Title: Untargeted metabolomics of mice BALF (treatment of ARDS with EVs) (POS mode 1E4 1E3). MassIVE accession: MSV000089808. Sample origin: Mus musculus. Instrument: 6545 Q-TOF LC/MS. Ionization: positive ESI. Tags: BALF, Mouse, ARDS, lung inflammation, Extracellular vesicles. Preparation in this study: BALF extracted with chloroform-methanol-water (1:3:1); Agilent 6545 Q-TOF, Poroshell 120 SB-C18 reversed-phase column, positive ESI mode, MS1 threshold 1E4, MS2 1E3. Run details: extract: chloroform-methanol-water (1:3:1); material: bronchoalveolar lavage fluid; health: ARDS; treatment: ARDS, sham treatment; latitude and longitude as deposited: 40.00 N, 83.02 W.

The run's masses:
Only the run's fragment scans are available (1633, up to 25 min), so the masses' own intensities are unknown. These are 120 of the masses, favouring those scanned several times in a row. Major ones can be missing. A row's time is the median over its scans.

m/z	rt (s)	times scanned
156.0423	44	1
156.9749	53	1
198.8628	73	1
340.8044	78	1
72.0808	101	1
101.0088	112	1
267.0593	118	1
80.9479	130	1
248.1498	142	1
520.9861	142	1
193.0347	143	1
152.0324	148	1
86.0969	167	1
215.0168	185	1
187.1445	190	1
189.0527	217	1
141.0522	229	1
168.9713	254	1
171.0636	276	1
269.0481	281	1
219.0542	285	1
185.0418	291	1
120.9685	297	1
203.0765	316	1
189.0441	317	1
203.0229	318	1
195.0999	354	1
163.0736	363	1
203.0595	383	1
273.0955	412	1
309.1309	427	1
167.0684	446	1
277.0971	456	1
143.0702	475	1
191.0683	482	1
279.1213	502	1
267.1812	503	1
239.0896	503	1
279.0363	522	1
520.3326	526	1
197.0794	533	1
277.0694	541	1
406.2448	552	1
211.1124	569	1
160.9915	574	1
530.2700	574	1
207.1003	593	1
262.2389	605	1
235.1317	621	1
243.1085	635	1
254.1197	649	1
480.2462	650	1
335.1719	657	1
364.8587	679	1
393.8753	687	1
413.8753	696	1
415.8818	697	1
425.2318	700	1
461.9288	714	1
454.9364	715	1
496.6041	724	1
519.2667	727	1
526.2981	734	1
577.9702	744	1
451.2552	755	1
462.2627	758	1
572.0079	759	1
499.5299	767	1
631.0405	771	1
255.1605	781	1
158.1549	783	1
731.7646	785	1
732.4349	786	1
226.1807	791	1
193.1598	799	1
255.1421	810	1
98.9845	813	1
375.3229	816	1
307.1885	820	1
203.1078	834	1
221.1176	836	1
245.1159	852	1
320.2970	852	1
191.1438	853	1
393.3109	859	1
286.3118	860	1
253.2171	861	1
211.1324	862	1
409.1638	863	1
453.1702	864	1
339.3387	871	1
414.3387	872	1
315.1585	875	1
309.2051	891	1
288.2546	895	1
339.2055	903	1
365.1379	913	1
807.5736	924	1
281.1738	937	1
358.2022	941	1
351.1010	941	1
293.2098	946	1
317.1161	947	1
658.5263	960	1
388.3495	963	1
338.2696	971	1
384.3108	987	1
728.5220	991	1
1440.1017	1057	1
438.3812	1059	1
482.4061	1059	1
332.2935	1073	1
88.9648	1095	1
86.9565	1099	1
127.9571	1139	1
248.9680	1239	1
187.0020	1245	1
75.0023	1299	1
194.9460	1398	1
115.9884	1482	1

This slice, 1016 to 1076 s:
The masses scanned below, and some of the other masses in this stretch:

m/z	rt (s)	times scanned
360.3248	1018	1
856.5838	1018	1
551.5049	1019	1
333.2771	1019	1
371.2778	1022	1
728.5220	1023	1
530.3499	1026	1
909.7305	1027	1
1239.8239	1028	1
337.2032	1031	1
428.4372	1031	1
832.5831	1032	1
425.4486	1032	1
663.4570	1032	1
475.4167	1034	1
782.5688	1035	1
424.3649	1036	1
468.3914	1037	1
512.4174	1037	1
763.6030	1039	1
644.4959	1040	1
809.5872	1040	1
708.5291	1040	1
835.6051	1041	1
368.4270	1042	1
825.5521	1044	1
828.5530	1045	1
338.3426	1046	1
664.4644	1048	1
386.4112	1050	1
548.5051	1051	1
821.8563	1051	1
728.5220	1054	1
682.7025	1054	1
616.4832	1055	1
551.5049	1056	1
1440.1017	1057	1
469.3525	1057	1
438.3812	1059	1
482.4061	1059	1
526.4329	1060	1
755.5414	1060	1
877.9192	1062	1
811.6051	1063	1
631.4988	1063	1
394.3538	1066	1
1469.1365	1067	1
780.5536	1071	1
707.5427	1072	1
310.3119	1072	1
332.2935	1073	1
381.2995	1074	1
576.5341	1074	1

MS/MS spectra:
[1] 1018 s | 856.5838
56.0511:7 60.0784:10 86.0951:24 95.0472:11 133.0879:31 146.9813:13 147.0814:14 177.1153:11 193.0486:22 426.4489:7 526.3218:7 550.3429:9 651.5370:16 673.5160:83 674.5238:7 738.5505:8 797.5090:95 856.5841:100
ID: Likely the lipid PC 40:6 (C48H84NO8P, [M+Na]+).
Annotated peaks:
- 95.0472: C4H8NaO+
- 146.9813: C2H5NaO4P+
- 147.0814: C10H11O+
- 177.1153: C11H15NO+•
- 193.0486: C10H9O4+
- 550.3429: C32H50NNaO3P+
- 797.5090: C45H75NaO8P+ loss of C3H9N
- 856.5841: C48H84NNaO8P+ precursor

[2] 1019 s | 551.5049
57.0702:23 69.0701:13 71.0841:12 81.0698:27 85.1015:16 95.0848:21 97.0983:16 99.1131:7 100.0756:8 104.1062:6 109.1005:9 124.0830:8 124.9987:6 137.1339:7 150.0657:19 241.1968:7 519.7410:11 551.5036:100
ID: Best ion formula, uncertain: C35H67O4+.

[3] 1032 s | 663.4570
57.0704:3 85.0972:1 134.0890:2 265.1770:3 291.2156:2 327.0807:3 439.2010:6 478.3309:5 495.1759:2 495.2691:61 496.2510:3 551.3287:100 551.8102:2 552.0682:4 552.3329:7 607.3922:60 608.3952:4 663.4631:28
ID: [M+H]+ of C42H63O4P, probably Tris(2,4-di-tert-butylphenyl)phosphate, CC(C)(C)c1ccc(OP(=O)(Oc2ccc(C(C)(C)C)cc2C(C)(C)C)Oc2ccc(C(C)(C)C)cc2C(C)(C)C)c(C(C)(C)C)c1.
Annotated peaks:
- 439.2010: C26H32O4P+
- 551.3287: C34H48O4P+
- 607.3922: C38H56O4P+ loss of C4H8
Possible structures for C42H63O4P [M+H]+ (probability):
- Tris(2,4-di-tert-butylphenyl)phosphate, CC(C)(C)c1ccc(OP(=O)(Oc2ccc(C(C)(C)C)cc2C(C)(C)C)Oc2ccc(C(C)(C)C)cc2C(C)(C)C)c(C(C)(C)C)c1 (0.78)
- tris(3,5-ditert-butylphenyl) phosphate, CC(C)(C)c1cc(OP(=O)(Oc2cc(C(C)(C)C)cc(C(C)(C)C)c2)Oc2cc(C(C)(C)C)cc(C(C)(C)C)c2)cc(C(C)(C)C)c1 (0.04)
- none of these (0.18)

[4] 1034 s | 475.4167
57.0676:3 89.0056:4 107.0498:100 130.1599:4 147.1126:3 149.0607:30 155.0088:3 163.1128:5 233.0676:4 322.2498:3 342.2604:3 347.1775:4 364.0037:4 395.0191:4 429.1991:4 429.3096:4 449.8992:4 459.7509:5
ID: Candidate ion formulas, none certain: C31H55O3+, score 0.54. The first would be C31H54O3 as [M+H]+. If C31H55O3+: fragment formulas: 163.1128 C11H15O+, 149.0607 C9H9O2+, 107.0498 C7H7O+. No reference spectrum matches.

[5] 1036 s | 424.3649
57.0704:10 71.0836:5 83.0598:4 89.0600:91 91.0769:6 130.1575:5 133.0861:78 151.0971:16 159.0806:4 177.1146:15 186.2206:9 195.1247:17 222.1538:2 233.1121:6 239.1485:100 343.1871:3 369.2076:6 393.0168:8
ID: [M+NH4]+ of C22H46O6; probably Laureth-5, CCCCCCCCCCCCOCCOCCOCCOCCOCCO or a near isomer. Class: Organooxygen compounds.
Annotated peaks:
- 57.0704: C4H9+
- 151.0971: C6H15O4+
- 186.2206: C12H28N+
- 239.1485: C10H23O6+
Possible structures for C22H46O6 [M+NH4]+ (probability):
- Laureth-5, CCCCCCCCCCCCOCCOCCOCCOCCOCCO (0.48)
- CCCCCCCCCCC(C)OCCOCCOCCOCCOCCO (0.17)
- CCCCCCCCCC(CC)OCCOCCOCCOCCOCCO (0.09)
- CCCCCCCC(CCCC)OCCOCCOCCOCCOCCO (0.04)
- none of these (0.22)

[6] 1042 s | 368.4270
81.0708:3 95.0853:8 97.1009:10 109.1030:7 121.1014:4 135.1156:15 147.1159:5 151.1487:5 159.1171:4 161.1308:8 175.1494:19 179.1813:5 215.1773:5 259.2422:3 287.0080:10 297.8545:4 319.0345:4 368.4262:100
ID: No formula scored well. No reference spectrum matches.

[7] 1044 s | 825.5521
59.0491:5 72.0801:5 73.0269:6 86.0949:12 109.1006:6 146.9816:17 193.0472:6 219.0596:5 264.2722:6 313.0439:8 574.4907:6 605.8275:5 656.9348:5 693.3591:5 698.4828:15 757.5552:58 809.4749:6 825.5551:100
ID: No formula scored well. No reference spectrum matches.

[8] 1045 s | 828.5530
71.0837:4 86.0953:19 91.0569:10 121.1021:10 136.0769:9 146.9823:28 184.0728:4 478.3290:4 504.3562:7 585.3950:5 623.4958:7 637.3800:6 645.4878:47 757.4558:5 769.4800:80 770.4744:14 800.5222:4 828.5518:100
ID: Likely formula C46H80NO8P ([M+Na]+, ion C46H80NNaO8P+). Class: Glycerophospholipids.
Annotated peaks:
- 121.1021: C9H13+
- 146.9823: C2H5NaO4P+
- 637.3800: C33H59NaO8P+
- 769.4800: C43H71NaO8P+ loss of C3H9N
- 770.4744: C42H70NNaO8P+ loss of C4H10
- 800.5222: C44H76NNaO8P+ loss of C2H4
- 828.5518: C46H80NNaO8P+ precursor

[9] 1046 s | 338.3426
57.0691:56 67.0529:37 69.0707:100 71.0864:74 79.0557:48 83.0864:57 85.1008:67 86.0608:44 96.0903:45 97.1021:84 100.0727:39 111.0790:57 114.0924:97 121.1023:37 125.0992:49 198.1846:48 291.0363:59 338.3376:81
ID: Candidate ion formulas, none certain: C22H44NO+, score 0.73. The first would be C22H43NO as [M+H]+. If C22H44NO+: fragment formulas: 198.1846 C12H24NO+, 114.0924 C6H12NO+, 97.1021 C7H13+, 86.0608 C4H8NO+, 85.1008 C6H13+, 83.0864 C6H11+, 71.0864 C5H11+, 69.0707 C5H9+, 57.0691 C4H9+. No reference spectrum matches.

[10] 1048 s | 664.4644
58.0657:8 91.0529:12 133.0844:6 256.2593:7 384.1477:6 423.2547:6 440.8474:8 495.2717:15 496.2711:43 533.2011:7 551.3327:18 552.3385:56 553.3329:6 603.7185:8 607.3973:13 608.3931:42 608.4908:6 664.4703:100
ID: No formula scored well. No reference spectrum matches.

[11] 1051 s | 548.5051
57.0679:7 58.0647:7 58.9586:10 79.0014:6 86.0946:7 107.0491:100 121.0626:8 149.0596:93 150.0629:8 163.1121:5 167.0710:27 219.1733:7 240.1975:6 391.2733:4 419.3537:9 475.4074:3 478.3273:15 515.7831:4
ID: [M+NH4]+ of C35H62O3; probably Irganox 1076, CCCCCCCCCCCCCCCCCCOC(=O)CCc1cc(C(C)(C)C)c(O)c(C(C)(C)C)c1 or a near isomer.
Annotated peaks:
- 107.0491: C7H7O+
- 149.0596: C9H9O2+
- 163.1121: C11H15O+
- 167.0710: C9H11O3+
- 219.1733: C15H23O+
- 419.3537: C27H47O3+
Possible structures for C35H62O3 [M+NH4]+ (probability):
- Irganox 1076, CCCCCCCCCCCCCCCCCCOC(=O)CCc1cc(C(C)(C)C)c(O)c(C(C)(C)C)c1 (0.35)
- octadecyl 3-(2,3-ditert-butyl-4-hydroxyphenyl)propanoate, CCCCCCCCCCCCCCCCCCOC(=O)CCc1ccc(O)c(C(C)(C)C)c1C(C)(C)C (0.05)
- none of these (0.60)

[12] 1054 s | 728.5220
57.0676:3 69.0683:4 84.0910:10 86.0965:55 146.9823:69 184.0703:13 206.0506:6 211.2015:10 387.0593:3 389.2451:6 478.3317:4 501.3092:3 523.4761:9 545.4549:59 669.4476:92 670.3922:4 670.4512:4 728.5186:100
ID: Likely formula C38H76NO8P ([M+Na]+, ion C38H76NNaO8P+). Class: Glycerophospholipids.
Annotated peaks:
- 86.0965: C5H12N+
- 146.9823: C2H5NaO4P+
- 478.3317: C24H49NO6P+
- 523.4761: C36H61NO+•
- 669.4476: C35H67NaO8P+ loss of C3H9N
- 728.5186: C38H76NNaO8P+ precursor

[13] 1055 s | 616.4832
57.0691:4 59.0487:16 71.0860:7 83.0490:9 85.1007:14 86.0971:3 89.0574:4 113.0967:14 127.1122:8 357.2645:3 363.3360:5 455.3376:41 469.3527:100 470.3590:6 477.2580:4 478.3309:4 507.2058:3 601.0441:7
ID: No formula scored well. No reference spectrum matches.

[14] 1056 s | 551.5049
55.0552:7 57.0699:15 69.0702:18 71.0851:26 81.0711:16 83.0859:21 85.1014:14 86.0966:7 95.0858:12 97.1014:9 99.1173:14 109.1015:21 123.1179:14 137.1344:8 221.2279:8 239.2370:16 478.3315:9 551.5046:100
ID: No formula scored well. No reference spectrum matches.

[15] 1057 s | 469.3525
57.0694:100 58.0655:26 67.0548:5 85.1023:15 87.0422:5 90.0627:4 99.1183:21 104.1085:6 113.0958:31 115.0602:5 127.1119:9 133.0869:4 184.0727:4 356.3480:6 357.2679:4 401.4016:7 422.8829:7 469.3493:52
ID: Best ion formula, uncertain: C27H49O6+.
Annotated peaks:
- 57.0694: C4H9+
- 67.0548: C5H7+
- 113.0958: C7H13O+
- 127.1119: C8H15O+
- 469.3493: C27H49O6+ precursor

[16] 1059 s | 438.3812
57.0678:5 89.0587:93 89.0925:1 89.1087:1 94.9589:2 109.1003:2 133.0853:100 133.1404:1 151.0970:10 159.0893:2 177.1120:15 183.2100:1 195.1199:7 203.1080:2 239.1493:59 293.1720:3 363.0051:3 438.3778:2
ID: Likely formula C23H48O6 ([M+NH4]+, ion C23H52NO6+). Class: Organooxygen compounds.
Annotated peaks:
- 151.0970: C6H15O4+
- 239.1493: C10H23O6+
- 438.3778: C23H52NO6+ precursor
Possible structures for C23H48O6 [M+NH4]+ (probability):
- 2-[2-[2-[2-(2-tridecoxyethoxy)ethoxy]ethoxy]ethoxy]ethanol, CCCCCCCCCCCCCOCCOCCOCCOCCOCCO (0.20)
- CCCCCCCCCCCC(C)OCCOCCOCCOCCOCCO (in silico) (0.11)
- none of these (0.69)

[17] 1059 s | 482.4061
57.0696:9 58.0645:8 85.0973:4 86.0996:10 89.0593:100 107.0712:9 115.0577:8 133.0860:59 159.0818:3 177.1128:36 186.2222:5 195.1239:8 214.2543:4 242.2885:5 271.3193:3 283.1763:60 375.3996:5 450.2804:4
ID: Likely formula C25H52O7 ([M+NH4]+, ion C25H56NO7+). Class: Organooxygen compounds.
Annotated peaks:
- 57.0696: C4H9+
- 107.0712: C4H11O3+
- 186.2222: C12H28N+
- 195.1239: C8H19O5+
- 214.2543: C14H32N+
- 283.1763: C12H27O7+
Possible structures for C25H52O7 [M+NH4]+ (probability):
- CCCCCCCCCCCCCOCCOCCOCCOCCOCCOCCO (0.27)
- CCCCCCCCCCCC(C)OCCOCCOCCOCCOCCOCCO (in silico) (0.08)
- none of these (0.65)

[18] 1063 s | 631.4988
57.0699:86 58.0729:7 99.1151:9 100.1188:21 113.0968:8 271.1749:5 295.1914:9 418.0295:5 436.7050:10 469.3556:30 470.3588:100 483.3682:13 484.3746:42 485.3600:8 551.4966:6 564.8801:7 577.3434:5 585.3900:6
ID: Best ion formula, uncertain: C35H68NO8+. The selected precursor is its M+1 isotope peak.

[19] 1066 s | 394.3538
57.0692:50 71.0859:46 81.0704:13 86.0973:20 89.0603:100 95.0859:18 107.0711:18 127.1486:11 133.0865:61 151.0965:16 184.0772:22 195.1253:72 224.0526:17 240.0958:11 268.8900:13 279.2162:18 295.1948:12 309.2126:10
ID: Best ion formula, uncertain: C21H48NO5+.
Annotated peaks:
- 57.0692: C4H9+
- 71.0859: C5H11+
- 81.0704: C6H9+
- 95.0859: C7H11+
- 107.0711: C4H11O3+
- 127.1486: C9H19+
- 151.0965: C6H15O4+
- 279.2162: C14H31O5+

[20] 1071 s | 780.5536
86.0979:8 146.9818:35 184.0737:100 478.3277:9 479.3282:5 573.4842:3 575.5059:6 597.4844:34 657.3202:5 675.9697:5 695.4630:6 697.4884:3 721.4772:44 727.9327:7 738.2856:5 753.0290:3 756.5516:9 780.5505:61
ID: Best ion formula, uncertain: C42H80NNaO8P+. Class: Glycerophospholipids.
Annotated peaks:
- 146.9818: C2H5NaO4P+
- 695.4630: C37H69NaO8P+ loss of C5H11N
- 721.4772: C39H71NaO8P+ loss of C3H9N
- 780.5505: C42H80NNaO8P+ precursor

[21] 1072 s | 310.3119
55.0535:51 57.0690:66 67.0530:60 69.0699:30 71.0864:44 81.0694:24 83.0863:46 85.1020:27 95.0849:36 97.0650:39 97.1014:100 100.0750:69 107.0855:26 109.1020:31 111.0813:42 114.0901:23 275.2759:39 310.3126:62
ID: Likely the lipid FA 20:1 amide (C20H39NO, [M+H]+).
Annotated peaks:
- 55.0535: C4H7+
- 57.0690: C4H9+
- 69.0699: C5H9+
- 71.0864: C5H11+
- 81.0694: C6H9+
- 83.0863: C6H11+
- 85.1020: C6H13+
- 95.0849: C7H11+
- 97.0650: C6H9O+
- 97.1014: C7H13+
- 100.0750: C5H10NO+
- 107.0855: C8H11+
- 109.1020: C8H13+
- 111.0813: C7H11O+
- 310.3126: C20H40NO+ precursor

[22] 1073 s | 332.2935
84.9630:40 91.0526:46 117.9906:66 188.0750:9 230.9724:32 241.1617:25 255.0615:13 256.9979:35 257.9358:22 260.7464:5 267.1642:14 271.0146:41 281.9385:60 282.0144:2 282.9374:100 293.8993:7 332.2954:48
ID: Appears at about the same time as scan 21, and together they fit one molecule, C20H39NO, as [M+H]+ there and [M+Na]+ here. So this ion is probably C20H39NNaO+.

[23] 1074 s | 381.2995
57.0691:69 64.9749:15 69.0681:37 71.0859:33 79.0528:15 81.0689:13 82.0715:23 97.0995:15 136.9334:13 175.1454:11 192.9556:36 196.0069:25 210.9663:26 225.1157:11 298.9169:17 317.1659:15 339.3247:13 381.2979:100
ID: Best ion formula, uncertain: C21H42NaO4+. Another ion of the same compound would help confirm this.

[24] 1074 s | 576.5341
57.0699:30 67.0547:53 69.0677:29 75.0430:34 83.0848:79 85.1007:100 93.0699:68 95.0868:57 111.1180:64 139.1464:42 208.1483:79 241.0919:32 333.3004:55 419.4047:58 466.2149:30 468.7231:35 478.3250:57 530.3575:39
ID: No formula scored well. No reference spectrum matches.

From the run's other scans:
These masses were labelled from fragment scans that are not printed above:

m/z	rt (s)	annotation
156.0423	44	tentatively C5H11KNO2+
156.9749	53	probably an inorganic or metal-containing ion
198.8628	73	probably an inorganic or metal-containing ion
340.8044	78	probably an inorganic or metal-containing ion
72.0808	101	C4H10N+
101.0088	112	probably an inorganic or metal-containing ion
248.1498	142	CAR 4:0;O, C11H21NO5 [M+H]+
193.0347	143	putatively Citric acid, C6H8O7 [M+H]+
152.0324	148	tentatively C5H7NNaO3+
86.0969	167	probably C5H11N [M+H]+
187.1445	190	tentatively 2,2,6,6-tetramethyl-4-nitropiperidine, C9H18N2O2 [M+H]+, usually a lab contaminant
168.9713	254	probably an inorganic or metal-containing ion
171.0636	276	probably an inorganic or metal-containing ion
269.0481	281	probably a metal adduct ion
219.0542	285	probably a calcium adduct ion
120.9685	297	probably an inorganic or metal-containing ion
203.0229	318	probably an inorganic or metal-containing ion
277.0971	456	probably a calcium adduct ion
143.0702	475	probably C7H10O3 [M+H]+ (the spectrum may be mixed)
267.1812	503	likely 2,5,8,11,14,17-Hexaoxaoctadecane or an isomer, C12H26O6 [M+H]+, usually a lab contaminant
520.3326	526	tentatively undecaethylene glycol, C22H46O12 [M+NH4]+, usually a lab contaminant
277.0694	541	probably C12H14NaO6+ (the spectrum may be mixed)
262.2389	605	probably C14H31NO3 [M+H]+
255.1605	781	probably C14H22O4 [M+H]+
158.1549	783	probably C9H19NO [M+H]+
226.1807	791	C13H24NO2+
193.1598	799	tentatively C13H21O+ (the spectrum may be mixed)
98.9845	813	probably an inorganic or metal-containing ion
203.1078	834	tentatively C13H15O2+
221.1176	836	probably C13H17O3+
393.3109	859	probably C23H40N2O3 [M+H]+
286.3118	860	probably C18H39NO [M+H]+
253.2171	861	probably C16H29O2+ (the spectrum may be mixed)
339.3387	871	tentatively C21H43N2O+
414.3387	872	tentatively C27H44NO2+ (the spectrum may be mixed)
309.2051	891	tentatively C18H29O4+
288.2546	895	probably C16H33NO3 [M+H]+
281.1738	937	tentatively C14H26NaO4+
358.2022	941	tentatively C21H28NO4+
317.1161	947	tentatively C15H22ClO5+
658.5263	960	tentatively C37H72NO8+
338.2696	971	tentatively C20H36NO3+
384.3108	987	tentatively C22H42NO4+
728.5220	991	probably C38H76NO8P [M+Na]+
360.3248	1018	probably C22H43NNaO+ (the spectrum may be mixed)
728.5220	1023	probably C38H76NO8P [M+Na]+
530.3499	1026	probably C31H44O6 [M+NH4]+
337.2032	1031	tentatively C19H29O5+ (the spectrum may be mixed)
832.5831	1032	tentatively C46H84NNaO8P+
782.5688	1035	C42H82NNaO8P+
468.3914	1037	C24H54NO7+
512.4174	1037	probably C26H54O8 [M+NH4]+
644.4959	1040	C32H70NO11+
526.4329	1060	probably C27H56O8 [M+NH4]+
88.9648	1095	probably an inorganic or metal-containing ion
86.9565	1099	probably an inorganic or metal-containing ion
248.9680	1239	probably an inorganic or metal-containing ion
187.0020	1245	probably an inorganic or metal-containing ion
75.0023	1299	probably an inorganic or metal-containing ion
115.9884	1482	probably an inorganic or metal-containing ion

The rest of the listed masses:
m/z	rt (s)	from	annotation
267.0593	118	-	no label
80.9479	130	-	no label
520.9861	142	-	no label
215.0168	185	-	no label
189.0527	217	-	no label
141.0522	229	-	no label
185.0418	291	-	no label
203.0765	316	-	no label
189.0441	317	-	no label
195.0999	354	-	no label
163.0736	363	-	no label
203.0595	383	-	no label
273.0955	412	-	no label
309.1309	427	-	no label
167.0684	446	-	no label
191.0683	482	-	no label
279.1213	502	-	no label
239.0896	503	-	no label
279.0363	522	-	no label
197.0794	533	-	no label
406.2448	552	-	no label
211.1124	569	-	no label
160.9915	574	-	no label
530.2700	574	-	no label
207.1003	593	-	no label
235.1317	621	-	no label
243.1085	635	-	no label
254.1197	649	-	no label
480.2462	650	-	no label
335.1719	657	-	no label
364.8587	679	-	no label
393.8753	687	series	likely a PEG-type polymer or detergent, one of a series 44.026 Da apart in neutral mass
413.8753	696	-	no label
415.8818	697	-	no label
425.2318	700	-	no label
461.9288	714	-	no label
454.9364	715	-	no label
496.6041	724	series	likely a PEG-type polymer or detergent, one of a series 44.026 Da apart in neutral mass
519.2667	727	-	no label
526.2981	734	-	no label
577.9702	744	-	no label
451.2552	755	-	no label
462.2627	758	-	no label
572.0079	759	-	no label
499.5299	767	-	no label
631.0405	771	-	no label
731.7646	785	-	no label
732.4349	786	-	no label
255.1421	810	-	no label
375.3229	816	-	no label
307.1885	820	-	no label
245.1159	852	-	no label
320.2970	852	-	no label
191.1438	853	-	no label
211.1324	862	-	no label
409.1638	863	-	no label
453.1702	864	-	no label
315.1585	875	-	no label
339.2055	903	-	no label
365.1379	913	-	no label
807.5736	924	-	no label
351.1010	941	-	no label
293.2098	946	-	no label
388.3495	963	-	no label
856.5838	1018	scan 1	likely PC 40:6, C48H84NO8P [M+Na]+
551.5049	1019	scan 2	tentatively C35H67O4+
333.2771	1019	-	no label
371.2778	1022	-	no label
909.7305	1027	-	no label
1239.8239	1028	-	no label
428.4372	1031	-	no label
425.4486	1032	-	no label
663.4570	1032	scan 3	likely Tris(2,4-di-tert-butylphenyl)phosphate, C42H63O4P [M+H]+, usually a lab contaminant
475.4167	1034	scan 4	no label
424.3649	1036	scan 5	likely Laureth-5 or an isomer, C22H46O6 [M+NH4]+, usually a lab contaminant
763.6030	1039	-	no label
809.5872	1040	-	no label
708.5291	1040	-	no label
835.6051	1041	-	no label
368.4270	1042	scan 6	no label
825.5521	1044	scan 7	no label
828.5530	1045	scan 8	probably C46H80NO8P [M+Na]+
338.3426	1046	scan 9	no label
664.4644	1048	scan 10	no label
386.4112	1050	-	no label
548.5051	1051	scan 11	likely Irganox 1076 or an isomer, C35H62O3 [M+NH4]+, usually a lab contaminant
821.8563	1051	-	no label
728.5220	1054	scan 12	probably C38H76NO8P [M+Na]+
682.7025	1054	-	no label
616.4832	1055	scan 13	no label
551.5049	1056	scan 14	no label
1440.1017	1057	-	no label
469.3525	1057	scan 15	tentatively C27H49O6+
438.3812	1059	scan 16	probably C23H48O6 [M+NH4]+
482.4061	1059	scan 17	probably C25H52O7 [M+NH4]+
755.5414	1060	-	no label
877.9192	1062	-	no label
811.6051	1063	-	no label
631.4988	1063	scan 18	perhaps an isotope peak of C35H68NO8+
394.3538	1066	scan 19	tentatively C21H48NO5+
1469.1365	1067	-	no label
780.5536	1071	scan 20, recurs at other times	tentatively C42H80NNaO8P+ (perhaps background, or a peak's tail)
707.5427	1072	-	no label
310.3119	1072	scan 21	likely FA 20:1 amide, C20H39NO [M+H]+
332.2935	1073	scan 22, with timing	probably [M+Na]+ of the molecule that gives 310.3119 (likely FA 20:1 amide)
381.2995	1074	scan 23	tentatively C21H42NaO4+
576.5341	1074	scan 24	no label
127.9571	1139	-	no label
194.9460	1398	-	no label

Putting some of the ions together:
- At 1072 s, 2 masses probably come from one molecule, likely FA 20:1 amide (C20H39NO): 310.3119 [M+H]+ and 332.2935 [M+Na]+.